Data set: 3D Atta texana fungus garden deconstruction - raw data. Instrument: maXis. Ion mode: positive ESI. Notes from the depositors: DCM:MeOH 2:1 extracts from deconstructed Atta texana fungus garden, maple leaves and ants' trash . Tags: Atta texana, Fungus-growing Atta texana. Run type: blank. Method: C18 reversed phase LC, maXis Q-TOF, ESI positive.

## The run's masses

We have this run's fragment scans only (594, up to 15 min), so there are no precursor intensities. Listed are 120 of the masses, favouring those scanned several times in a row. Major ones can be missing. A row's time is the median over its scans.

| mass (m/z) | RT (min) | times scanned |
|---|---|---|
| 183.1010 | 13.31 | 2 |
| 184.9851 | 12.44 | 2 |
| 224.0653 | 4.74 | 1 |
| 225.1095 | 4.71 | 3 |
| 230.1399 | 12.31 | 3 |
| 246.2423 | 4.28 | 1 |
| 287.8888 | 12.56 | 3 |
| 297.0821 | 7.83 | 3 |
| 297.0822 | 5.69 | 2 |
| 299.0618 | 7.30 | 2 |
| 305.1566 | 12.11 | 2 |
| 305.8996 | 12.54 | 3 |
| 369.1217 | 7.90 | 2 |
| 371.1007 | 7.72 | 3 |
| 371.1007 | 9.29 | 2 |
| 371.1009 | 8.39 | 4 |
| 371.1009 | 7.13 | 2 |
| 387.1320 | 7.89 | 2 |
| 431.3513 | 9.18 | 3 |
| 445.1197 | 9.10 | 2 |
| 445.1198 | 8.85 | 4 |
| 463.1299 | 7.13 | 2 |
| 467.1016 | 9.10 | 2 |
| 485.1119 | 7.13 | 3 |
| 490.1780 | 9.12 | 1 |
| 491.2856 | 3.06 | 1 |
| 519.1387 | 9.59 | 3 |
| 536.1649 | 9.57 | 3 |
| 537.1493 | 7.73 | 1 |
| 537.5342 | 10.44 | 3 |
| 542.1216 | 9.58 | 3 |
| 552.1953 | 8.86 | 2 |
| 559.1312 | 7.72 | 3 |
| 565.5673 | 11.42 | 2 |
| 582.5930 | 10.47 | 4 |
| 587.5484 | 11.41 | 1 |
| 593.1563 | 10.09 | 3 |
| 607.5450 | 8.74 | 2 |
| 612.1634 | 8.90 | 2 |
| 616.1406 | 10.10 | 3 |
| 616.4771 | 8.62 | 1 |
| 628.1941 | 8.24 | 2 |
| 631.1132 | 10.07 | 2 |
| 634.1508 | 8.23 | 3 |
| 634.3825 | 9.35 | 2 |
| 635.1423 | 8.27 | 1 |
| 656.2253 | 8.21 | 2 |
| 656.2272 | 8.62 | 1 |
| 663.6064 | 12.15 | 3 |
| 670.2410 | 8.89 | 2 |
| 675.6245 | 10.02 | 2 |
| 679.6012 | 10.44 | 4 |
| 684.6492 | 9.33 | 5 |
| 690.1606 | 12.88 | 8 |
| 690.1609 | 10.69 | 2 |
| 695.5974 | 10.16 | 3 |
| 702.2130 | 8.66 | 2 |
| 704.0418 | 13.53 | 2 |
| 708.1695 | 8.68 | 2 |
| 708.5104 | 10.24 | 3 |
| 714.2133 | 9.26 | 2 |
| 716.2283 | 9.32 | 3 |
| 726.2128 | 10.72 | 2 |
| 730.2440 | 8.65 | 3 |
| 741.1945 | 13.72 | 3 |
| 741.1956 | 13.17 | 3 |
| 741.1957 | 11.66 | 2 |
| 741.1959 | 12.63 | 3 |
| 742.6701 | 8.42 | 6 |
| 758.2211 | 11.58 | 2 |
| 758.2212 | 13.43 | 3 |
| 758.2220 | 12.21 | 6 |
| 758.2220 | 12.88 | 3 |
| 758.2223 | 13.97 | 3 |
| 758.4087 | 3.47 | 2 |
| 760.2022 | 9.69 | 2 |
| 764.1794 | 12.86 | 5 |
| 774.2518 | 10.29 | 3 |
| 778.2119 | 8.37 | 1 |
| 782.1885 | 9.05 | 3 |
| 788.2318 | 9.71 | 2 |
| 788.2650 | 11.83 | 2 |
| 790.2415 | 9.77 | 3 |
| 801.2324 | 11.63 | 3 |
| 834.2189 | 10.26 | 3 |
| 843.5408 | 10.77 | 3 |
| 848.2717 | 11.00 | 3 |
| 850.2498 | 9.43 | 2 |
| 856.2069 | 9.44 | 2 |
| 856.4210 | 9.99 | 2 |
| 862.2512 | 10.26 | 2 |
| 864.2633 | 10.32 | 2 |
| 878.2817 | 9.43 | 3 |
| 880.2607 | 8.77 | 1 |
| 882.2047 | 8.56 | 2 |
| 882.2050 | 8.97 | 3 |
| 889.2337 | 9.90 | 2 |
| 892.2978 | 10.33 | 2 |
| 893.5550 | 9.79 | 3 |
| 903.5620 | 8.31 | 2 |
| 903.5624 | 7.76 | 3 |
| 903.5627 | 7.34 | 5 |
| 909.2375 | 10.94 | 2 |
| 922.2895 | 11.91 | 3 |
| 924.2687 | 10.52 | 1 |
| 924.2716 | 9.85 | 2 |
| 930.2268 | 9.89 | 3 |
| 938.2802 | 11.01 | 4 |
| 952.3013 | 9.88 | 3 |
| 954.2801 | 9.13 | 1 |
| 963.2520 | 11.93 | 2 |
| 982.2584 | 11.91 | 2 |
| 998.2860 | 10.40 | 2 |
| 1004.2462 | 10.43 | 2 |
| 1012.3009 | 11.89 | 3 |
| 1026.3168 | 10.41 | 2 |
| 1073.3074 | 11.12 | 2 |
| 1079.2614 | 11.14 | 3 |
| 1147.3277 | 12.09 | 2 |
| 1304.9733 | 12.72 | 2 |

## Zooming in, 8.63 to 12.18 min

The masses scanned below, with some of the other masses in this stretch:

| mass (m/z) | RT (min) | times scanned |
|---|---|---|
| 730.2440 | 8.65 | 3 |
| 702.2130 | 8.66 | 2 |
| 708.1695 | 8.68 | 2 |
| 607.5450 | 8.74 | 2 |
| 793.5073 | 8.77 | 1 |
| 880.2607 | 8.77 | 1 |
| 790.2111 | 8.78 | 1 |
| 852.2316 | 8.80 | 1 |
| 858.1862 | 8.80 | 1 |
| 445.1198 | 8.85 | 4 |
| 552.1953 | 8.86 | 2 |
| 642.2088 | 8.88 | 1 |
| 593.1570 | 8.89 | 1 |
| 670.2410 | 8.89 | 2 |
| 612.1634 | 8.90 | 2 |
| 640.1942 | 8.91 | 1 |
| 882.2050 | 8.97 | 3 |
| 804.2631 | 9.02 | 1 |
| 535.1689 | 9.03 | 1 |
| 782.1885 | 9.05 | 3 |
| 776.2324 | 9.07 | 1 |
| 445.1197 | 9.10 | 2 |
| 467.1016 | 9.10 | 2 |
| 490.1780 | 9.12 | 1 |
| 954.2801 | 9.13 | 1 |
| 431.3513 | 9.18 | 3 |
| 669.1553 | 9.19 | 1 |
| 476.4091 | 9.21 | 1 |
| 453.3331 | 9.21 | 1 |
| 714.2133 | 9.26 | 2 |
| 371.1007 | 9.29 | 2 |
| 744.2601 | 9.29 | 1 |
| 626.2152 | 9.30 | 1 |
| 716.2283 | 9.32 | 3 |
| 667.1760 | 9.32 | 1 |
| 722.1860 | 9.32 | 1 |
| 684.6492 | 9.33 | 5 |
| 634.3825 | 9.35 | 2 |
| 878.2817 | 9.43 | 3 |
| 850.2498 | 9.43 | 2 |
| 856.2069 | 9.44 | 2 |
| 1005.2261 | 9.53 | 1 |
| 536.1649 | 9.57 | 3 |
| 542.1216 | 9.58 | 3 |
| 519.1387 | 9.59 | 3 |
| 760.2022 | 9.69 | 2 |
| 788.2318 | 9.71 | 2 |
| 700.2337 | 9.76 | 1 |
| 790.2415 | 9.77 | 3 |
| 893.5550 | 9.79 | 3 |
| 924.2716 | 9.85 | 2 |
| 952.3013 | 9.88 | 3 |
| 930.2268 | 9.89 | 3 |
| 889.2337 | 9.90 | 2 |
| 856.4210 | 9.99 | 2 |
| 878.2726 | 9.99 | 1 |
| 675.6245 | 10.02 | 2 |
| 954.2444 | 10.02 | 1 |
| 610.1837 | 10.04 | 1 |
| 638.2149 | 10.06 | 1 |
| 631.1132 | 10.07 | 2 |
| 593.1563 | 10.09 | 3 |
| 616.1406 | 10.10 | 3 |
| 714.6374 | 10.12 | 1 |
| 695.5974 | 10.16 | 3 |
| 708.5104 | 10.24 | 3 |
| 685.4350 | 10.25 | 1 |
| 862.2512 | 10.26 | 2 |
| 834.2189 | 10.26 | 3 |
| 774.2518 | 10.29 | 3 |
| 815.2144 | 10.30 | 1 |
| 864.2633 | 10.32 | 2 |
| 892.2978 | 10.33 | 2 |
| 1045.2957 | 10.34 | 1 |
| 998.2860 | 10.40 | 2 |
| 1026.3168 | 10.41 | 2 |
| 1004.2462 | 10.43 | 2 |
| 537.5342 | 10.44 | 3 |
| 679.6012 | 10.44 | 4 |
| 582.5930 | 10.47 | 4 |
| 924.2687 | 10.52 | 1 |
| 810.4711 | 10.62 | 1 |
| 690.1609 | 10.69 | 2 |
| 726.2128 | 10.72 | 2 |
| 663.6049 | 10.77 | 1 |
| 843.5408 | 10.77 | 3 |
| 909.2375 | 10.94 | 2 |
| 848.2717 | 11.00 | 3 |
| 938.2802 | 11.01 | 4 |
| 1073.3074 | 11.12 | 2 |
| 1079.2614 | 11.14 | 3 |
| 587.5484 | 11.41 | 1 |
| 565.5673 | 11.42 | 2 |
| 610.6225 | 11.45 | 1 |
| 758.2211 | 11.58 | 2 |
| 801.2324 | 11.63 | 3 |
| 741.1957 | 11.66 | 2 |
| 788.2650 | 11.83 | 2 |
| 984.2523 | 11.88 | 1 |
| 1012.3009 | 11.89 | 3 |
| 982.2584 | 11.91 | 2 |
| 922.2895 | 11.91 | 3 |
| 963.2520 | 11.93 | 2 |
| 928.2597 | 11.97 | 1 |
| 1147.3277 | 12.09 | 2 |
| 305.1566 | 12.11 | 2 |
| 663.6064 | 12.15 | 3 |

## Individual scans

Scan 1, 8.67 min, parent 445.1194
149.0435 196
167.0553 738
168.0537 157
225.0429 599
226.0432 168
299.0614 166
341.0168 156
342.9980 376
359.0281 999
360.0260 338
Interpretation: Likely siloxane background ion. (p = 0.95)

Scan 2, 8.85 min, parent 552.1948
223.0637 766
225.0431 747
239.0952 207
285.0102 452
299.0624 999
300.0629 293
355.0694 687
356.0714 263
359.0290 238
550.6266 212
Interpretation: Likely siloxane background ion. (p = 0.95)

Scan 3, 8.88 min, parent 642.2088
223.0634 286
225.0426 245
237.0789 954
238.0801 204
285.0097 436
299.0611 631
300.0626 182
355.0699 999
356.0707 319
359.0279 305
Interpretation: Likely siloxane background ion. (p = 0.95)

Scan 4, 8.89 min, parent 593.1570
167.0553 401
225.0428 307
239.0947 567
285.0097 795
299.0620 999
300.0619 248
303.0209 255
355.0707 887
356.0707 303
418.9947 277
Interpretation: Likely siloxane background ion. (p = 0.95)

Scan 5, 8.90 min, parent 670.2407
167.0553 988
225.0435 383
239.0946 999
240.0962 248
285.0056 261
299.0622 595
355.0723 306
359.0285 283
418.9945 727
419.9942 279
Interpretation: Likely siloxane background ion. (p = 0.95)

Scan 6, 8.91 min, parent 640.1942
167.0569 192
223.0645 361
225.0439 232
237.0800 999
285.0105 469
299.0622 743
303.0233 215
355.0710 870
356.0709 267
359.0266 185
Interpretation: Likely siloxane background ion. (p = 0.95)

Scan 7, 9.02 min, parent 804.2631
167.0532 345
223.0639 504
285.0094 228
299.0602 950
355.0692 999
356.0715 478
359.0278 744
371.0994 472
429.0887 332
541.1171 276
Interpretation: Likely siloxane background ion. (p = 0.95)

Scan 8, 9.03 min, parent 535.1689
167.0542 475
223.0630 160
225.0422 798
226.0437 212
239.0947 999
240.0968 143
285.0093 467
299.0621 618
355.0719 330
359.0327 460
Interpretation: Likely siloxane background ion. (p = 0.95)

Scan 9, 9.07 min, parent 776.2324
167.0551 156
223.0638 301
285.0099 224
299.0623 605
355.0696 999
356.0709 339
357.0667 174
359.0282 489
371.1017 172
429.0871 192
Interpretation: Likely siloxane background ion. (p = 0.95)

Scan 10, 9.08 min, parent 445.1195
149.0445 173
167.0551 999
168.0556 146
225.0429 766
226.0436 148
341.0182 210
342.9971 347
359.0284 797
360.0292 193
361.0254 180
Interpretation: Likely siloxane background ion. (p = 0.95)

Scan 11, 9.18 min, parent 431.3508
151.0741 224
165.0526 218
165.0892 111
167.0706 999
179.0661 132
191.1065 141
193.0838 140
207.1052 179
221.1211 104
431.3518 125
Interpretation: Best ion formula, uncertain: C28H47O3+. A better scan would help confirm this. (p = 0.81).
Peak formulas, by exact mass:
  m/z 167.0706 C9H11O3+
  m/z 191.1065 C12H15O2+
  m/z 431.3518 C28H47O3+ (precursor)

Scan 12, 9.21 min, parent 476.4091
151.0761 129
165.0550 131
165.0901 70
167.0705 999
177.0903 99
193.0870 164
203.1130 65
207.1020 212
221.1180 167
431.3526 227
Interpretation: Best ion formula, uncertain: C30H54NO3+. A better scan would help confirm this. (p = 0.81).
Peak formulas, by exact mass:
  m/z 151.0761 C9H11O2+
  m/z 165.0550 C9H9O3+
  m/z 165.0901 C10H13O2+
  m/z 167.0705 C9H11O3+
  m/z 177.0903 C11H13O2+
  m/z 207.1020 C12H15O3+
  m/z 221.1180 C13H17O3+
  m/z 431.3526 C28H47O3+ (C2H7N lost)

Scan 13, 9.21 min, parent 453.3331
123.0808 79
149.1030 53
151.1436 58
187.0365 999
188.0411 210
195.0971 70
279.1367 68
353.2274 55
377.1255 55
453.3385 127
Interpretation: Best ion formula, uncertain: C28H46NaO3+. Another ion of the same compound would help confirm this. (p = 0.85).
Peak formulas, by exact mass:
  m/z 123.0808 C8H11O+
  m/z 187.0365 C9H8NaO3+
  m/z 453.3385 C28H46NaO3+ (precursor)

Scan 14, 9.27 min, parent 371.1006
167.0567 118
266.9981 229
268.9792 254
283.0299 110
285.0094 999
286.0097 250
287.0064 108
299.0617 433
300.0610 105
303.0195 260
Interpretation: Likely siloxane background ion. (p = 0.95)

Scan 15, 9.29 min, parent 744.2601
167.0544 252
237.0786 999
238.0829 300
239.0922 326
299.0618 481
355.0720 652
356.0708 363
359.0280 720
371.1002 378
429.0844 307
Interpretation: Likely siloxane background ion. (p = 0.95)

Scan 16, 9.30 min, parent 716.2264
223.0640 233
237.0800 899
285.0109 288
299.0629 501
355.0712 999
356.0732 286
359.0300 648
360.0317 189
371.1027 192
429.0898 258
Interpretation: Likely siloxane background ion. (p = 0.95)

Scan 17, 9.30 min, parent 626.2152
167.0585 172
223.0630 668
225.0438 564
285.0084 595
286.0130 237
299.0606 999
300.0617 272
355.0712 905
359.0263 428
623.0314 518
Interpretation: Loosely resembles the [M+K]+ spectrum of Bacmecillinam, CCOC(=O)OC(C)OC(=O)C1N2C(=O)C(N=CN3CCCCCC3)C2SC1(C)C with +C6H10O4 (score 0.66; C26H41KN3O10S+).

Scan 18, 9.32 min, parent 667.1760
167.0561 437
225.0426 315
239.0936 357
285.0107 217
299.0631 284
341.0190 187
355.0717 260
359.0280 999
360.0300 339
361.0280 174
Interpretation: Likely siloxane background ion. (p = 0.95)

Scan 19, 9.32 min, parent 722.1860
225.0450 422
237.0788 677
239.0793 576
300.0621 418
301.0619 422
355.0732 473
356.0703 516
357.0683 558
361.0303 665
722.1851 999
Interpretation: Formula only (level 4): ion C20H41N3O23P+; adduct uncertain.
Peak formulas, by exact mass:
  m/z 239.0793 C7H16N2O5P+
  m/z 357.0683 C10H18N2O10P+
  m/z 722.1851 C20H41N3O23P+ (precursor)

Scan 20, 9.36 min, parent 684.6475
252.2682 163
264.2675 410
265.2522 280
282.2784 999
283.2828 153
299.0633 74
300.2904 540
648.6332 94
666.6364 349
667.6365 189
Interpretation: A weak lead: Cer 42:0;O4, C42H85NO5, [M+H]+. (p = 0.52).
Peak formulas, by exact mass:
  m/z 252.2682 C17H34N+
  m/z 264.2675 C18H34N+
  m/z 265.2522 C18H33O+
  m/z 282.2784 C18H36NO+
  m/z 300.2904 C18H38NO2+
  m/z 666.6364 C42H84NO4+ (H2O lost)

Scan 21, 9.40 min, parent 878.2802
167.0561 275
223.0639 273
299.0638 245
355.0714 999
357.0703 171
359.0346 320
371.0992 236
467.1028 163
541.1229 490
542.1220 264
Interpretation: Likely siloxane background ion. (p = 0.95)

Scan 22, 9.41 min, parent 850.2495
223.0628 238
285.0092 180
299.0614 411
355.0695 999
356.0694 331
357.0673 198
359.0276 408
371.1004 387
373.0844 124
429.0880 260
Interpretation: Likely siloxane background ion. (p = 0.95)

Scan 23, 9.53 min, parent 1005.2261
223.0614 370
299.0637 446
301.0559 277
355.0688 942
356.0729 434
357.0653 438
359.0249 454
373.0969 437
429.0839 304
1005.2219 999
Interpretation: Likely siloxane background ion. (p = 0.95)

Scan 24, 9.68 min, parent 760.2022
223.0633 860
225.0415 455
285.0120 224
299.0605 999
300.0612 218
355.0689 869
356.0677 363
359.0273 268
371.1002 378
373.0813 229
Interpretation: Likely siloxane background ion. (p = 0.95)

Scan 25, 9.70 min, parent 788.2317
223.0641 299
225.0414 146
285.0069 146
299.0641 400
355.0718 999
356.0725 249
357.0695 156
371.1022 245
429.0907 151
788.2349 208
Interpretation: Likely siloxane background ion. (p = 0.95)

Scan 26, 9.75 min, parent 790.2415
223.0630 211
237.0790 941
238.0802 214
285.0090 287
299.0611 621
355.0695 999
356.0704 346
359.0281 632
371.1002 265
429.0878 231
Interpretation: Likely siloxane background ion. (p = 0.95)

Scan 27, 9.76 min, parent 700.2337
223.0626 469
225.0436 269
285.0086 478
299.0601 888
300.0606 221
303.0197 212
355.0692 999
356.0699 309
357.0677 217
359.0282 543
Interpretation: Likely siloxane background ion. (p = 0.95)

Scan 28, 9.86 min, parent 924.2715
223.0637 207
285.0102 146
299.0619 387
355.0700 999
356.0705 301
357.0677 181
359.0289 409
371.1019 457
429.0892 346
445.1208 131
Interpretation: Likely siloxane background ion. (p = 0.95)

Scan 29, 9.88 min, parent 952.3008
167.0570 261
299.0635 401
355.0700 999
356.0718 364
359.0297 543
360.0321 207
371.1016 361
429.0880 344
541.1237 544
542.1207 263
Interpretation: Likely siloxane background ion. A better scan would help confirm this. (p = 0.93)

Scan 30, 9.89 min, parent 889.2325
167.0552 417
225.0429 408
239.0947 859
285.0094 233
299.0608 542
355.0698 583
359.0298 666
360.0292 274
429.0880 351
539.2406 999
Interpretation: Likely siloxane background ion. (p = 0.95)

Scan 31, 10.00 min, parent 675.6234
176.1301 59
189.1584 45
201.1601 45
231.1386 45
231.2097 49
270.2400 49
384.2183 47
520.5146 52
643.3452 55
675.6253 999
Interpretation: Best ion formula, uncertain: C42H84NaO4+. Another ion of the same compound would help confirm this.

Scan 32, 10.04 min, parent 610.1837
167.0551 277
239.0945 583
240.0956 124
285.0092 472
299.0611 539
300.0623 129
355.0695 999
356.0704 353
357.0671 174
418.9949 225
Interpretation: Likely siloxane background ion. A better scan would help confirm this. (p = 0.93)

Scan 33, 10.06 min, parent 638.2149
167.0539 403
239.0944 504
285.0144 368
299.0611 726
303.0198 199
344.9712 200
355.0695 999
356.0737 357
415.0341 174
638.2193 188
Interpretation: Likely siloxane background ion. A better scan would help confirm this. (p = 0.93)

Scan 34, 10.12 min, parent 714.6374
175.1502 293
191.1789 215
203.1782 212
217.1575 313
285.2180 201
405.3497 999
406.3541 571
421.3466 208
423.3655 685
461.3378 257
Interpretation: Likely formula C46H80O4 ([M+NH4]+, ion C46H84NO4+). Some main peaks are unassigned, so the spectrum may be mixed.

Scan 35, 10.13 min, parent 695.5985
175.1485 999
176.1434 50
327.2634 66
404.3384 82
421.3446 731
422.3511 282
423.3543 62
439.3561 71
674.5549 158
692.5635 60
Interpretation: The ion is C46H79O4+. A better scan would help confirm this. (p = 0.95).
Peak formulas, by exact mass:
  m/z 175.1485 C13H19+
  m/z 421.3446 C30H45O+
  m/z 439.3561 C30H47O2+

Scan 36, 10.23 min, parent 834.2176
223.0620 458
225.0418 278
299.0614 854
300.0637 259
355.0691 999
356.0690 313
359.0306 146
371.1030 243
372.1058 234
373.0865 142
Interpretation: Likely siloxane background ion. (p = 0.95)

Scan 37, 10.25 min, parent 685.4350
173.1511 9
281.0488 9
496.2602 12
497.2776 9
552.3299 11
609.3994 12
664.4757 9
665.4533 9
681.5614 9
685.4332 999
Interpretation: Best ion formula, uncertain: C42H63NaO4P+. Another ion of the same compound would help confirm this.

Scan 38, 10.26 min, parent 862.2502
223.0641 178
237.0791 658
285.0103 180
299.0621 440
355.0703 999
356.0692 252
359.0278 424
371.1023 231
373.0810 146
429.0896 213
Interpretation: Likely siloxane background ion. (p = 0.95)

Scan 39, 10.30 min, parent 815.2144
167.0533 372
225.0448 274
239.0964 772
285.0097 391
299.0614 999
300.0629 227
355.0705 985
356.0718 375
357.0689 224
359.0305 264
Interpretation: Likely siloxane background ion. (p = 0.95)

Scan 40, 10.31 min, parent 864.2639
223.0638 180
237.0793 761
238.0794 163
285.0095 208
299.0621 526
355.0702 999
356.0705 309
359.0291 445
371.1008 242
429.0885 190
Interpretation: Likely siloxane background ion. (p = 0.95)

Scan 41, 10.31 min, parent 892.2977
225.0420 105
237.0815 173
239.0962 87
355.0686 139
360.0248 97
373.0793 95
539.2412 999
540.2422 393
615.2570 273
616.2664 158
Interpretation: Likely siloxane background ion. A better scan would help confirm this. (p = 0.93)

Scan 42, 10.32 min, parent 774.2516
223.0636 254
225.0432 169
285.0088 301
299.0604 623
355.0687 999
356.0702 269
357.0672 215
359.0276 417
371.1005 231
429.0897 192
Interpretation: Likely siloxane background ion. (p = 0.95)

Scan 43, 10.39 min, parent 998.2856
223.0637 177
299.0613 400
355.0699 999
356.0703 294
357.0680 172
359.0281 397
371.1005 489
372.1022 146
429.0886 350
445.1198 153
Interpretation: Likely siloxane background ion. (p = 0.95)

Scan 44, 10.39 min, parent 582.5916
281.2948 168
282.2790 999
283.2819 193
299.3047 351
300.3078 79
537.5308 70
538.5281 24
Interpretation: [M+NH4]+ of C36H72N2O2; probably N-[2-(hexadecanoylamino)ethyl]octadecanamide, CCCCCCCCCCCCCCCCCC(=O)NCCNC(=O)CCCCCCCCCCCCCCC or a near isomer. (p = 0.71).
Peak formulas, by exact mass:
  m/z 281.2948 C18H37N2+
  m/z 282.2790 C18H36NO+
  m/z 299.3047 C18H39N2O+

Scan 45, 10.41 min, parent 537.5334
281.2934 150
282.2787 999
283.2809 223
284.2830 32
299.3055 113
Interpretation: Tentatively N-[2-(hexadecanoylamino)ethyl]hexadecanamide, CCCCCCCCCCCCCCCC(=O)NCCNC(=O)CCCCCCCCCCCCCCC or a related isomer (C34H68N2O2, [M+H]+). (p = 0.68). Class: Fatty Acyls.
Peak formulas, by exact mass:
  m/z 281.2934 C18H37N2+
  m/z 282.2787 C18H36NO+
  m/z 299.3055 C18H39N2O+

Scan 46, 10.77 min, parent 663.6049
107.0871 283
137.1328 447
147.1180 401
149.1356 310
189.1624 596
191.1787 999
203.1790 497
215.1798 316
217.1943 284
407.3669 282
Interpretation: The ion is C46H79O2+. (p = 0.92).
Peak formulas, by exact mass:
  m/z 137.1328 C10H17+
  m/z 191.1787 C14H23+
  m/z 203.1790 C15H23+
  m/z 215.1798 C16H23+
  m/z 217.1943 C16H25+
  m/z 407.3669 C30H47+

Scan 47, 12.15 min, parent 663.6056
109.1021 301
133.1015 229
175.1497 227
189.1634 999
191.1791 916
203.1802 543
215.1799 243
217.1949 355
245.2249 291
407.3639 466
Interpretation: The ion is C46H79O2+. (p = 0.92).
Peak formulas, by exact mass:
  m/z 133.1015 C10H13+
  m/z 189.1634 C14H21+
  m/z 191.1791 C14H23+
  m/z 203.1802 C15H23+
  m/z 215.1799 C16H23+
  m/z 217.1949 C16H25+
  m/z 245.2249 C18H29+

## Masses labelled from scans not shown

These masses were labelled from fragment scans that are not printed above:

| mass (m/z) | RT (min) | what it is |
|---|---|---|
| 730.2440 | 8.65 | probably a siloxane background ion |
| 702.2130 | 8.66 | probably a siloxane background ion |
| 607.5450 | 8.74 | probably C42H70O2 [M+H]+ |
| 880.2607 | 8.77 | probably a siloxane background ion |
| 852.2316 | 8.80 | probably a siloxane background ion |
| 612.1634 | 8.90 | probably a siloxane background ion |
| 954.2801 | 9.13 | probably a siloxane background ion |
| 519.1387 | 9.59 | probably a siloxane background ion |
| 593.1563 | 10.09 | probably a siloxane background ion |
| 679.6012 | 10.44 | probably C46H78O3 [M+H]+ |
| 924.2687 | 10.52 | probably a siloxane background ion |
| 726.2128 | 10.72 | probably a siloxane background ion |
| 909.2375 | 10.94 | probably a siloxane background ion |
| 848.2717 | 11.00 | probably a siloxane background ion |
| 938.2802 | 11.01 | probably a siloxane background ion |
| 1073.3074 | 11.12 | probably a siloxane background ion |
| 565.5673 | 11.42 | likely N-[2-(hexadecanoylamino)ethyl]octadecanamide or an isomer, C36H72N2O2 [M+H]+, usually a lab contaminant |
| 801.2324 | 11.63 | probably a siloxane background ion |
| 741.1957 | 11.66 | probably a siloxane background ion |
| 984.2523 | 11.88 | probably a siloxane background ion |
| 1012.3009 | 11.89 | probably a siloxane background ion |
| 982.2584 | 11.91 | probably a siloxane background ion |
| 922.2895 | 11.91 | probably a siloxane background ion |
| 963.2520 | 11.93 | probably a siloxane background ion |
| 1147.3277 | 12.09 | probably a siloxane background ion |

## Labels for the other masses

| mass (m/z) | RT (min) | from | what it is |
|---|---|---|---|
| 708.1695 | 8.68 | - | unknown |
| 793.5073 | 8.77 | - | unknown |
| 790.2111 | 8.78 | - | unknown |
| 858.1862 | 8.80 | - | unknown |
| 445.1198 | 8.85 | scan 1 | probably a siloxane background ion |
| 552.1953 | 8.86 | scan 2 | probably a siloxane background ion |
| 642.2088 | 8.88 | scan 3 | probably a siloxane background ion |
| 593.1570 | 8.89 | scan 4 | probably a siloxane background ion |
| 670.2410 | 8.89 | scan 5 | probably a siloxane background ion |
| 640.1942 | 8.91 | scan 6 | probably a siloxane background ion |
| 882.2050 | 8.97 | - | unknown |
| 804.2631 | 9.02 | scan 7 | probably a siloxane background ion |
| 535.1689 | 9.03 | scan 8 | probably a siloxane background ion |
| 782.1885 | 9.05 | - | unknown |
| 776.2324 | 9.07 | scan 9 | probably a siloxane background ion |
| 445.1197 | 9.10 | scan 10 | probably a siloxane background ion |
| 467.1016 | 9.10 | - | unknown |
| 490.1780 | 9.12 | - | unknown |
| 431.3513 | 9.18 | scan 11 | tentatively C28H47O3+ |
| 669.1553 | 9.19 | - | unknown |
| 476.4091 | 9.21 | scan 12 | tentatively C30H54NO3+ |
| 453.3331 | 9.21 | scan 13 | tentatively C28H46NaO3+ |
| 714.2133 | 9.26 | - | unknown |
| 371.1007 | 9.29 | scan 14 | probably a siloxane background ion |
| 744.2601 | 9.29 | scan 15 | probably a siloxane background ion |
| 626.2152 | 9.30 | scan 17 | unknown |
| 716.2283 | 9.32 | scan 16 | probably a siloxane background ion |
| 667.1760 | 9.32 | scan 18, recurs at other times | probably a siloxane background ion (perhaps background, or a peak's tail) |
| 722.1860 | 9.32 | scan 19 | C20H41N3O23P+ |
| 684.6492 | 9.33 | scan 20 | tentatively Cer 42:0;O4, C42H85NO5 [M+H]+ |
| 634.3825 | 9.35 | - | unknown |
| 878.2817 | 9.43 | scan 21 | probably a siloxane background ion |
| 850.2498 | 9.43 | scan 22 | probably a siloxane background ion |
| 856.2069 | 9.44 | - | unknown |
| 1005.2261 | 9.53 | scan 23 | probably a siloxane background ion |
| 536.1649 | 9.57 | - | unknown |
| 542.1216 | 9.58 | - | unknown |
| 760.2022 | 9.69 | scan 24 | probably a siloxane background ion |
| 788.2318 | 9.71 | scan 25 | probably a siloxane background ion |
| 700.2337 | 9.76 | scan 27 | probably a siloxane background ion |
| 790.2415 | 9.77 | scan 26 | probably a siloxane background ion |
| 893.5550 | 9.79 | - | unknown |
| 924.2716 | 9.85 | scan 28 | probably a siloxane background ion |
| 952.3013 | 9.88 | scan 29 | probably a siloxane background ion |
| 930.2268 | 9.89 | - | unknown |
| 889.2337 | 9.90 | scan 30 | probably a siloxane background ion |
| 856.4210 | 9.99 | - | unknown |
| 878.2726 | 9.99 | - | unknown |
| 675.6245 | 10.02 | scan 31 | tentatively C42H84NaO4+ |
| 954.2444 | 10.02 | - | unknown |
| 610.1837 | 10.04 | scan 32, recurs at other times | probably a siloxane background ion (perhaps background, or a peak's tail) |
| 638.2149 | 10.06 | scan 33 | probably a siloxane background ion |
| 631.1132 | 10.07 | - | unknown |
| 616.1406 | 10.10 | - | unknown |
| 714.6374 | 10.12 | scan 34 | probably C46H80O4 [M+NH4]+ (the spectrum may be mixed) |
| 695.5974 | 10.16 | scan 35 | probably C46H79O4+ |
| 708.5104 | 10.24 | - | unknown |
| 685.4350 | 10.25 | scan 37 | tentatively C42H63NaO4P+ |
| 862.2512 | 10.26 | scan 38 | probably a siloxane background ion |
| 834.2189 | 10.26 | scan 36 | probably a siloxane background ion |
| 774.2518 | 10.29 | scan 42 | probably a siloxane background ion |
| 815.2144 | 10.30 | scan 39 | probably a siloxane background ion |
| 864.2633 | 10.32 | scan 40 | probably a siloxane background ion |
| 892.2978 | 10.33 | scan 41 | probably a siloxane background ion |
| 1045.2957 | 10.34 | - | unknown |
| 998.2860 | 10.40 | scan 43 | probably a siloxane background ion |
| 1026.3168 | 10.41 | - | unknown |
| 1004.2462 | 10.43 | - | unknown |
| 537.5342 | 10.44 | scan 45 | tentatively N-[2-(hexadecanoylamino)ethyl]hexadecanamide or an isomer, C34H68N2O2 [M+H]+, usually a lab contaminant |
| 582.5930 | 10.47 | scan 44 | likely N-[2-(hexadecanoylamino)ethyl]octadecanamide or an isomer, C36H72N2O2 [M+NH4]+, usually a lab contaminant |
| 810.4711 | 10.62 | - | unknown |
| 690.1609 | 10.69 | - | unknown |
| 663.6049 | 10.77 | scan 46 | C46H79O2+ |
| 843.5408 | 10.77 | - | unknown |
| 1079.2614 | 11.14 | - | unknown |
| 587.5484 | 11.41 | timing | probably [M+Na]+ of the molecule that gives 565.5673 (likely N-[2-(hexadecanoylamino)ethyl]octadecanamide or an isomer), usually a lab contaminant |
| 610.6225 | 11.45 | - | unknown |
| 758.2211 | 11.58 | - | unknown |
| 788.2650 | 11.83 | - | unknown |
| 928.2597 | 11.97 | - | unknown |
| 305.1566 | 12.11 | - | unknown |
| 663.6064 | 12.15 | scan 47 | C46H79O2+ |

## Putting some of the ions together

- At 11.42 min, 2 masses probably come from one molecule, likely N-[2-(hexadecanoylamino)ethyl]octadecanamide or an isomer (C36H72N2O2), usually a lab contaminant: 565.5673 [M+H]+ and 587.5484 [M+Na]+.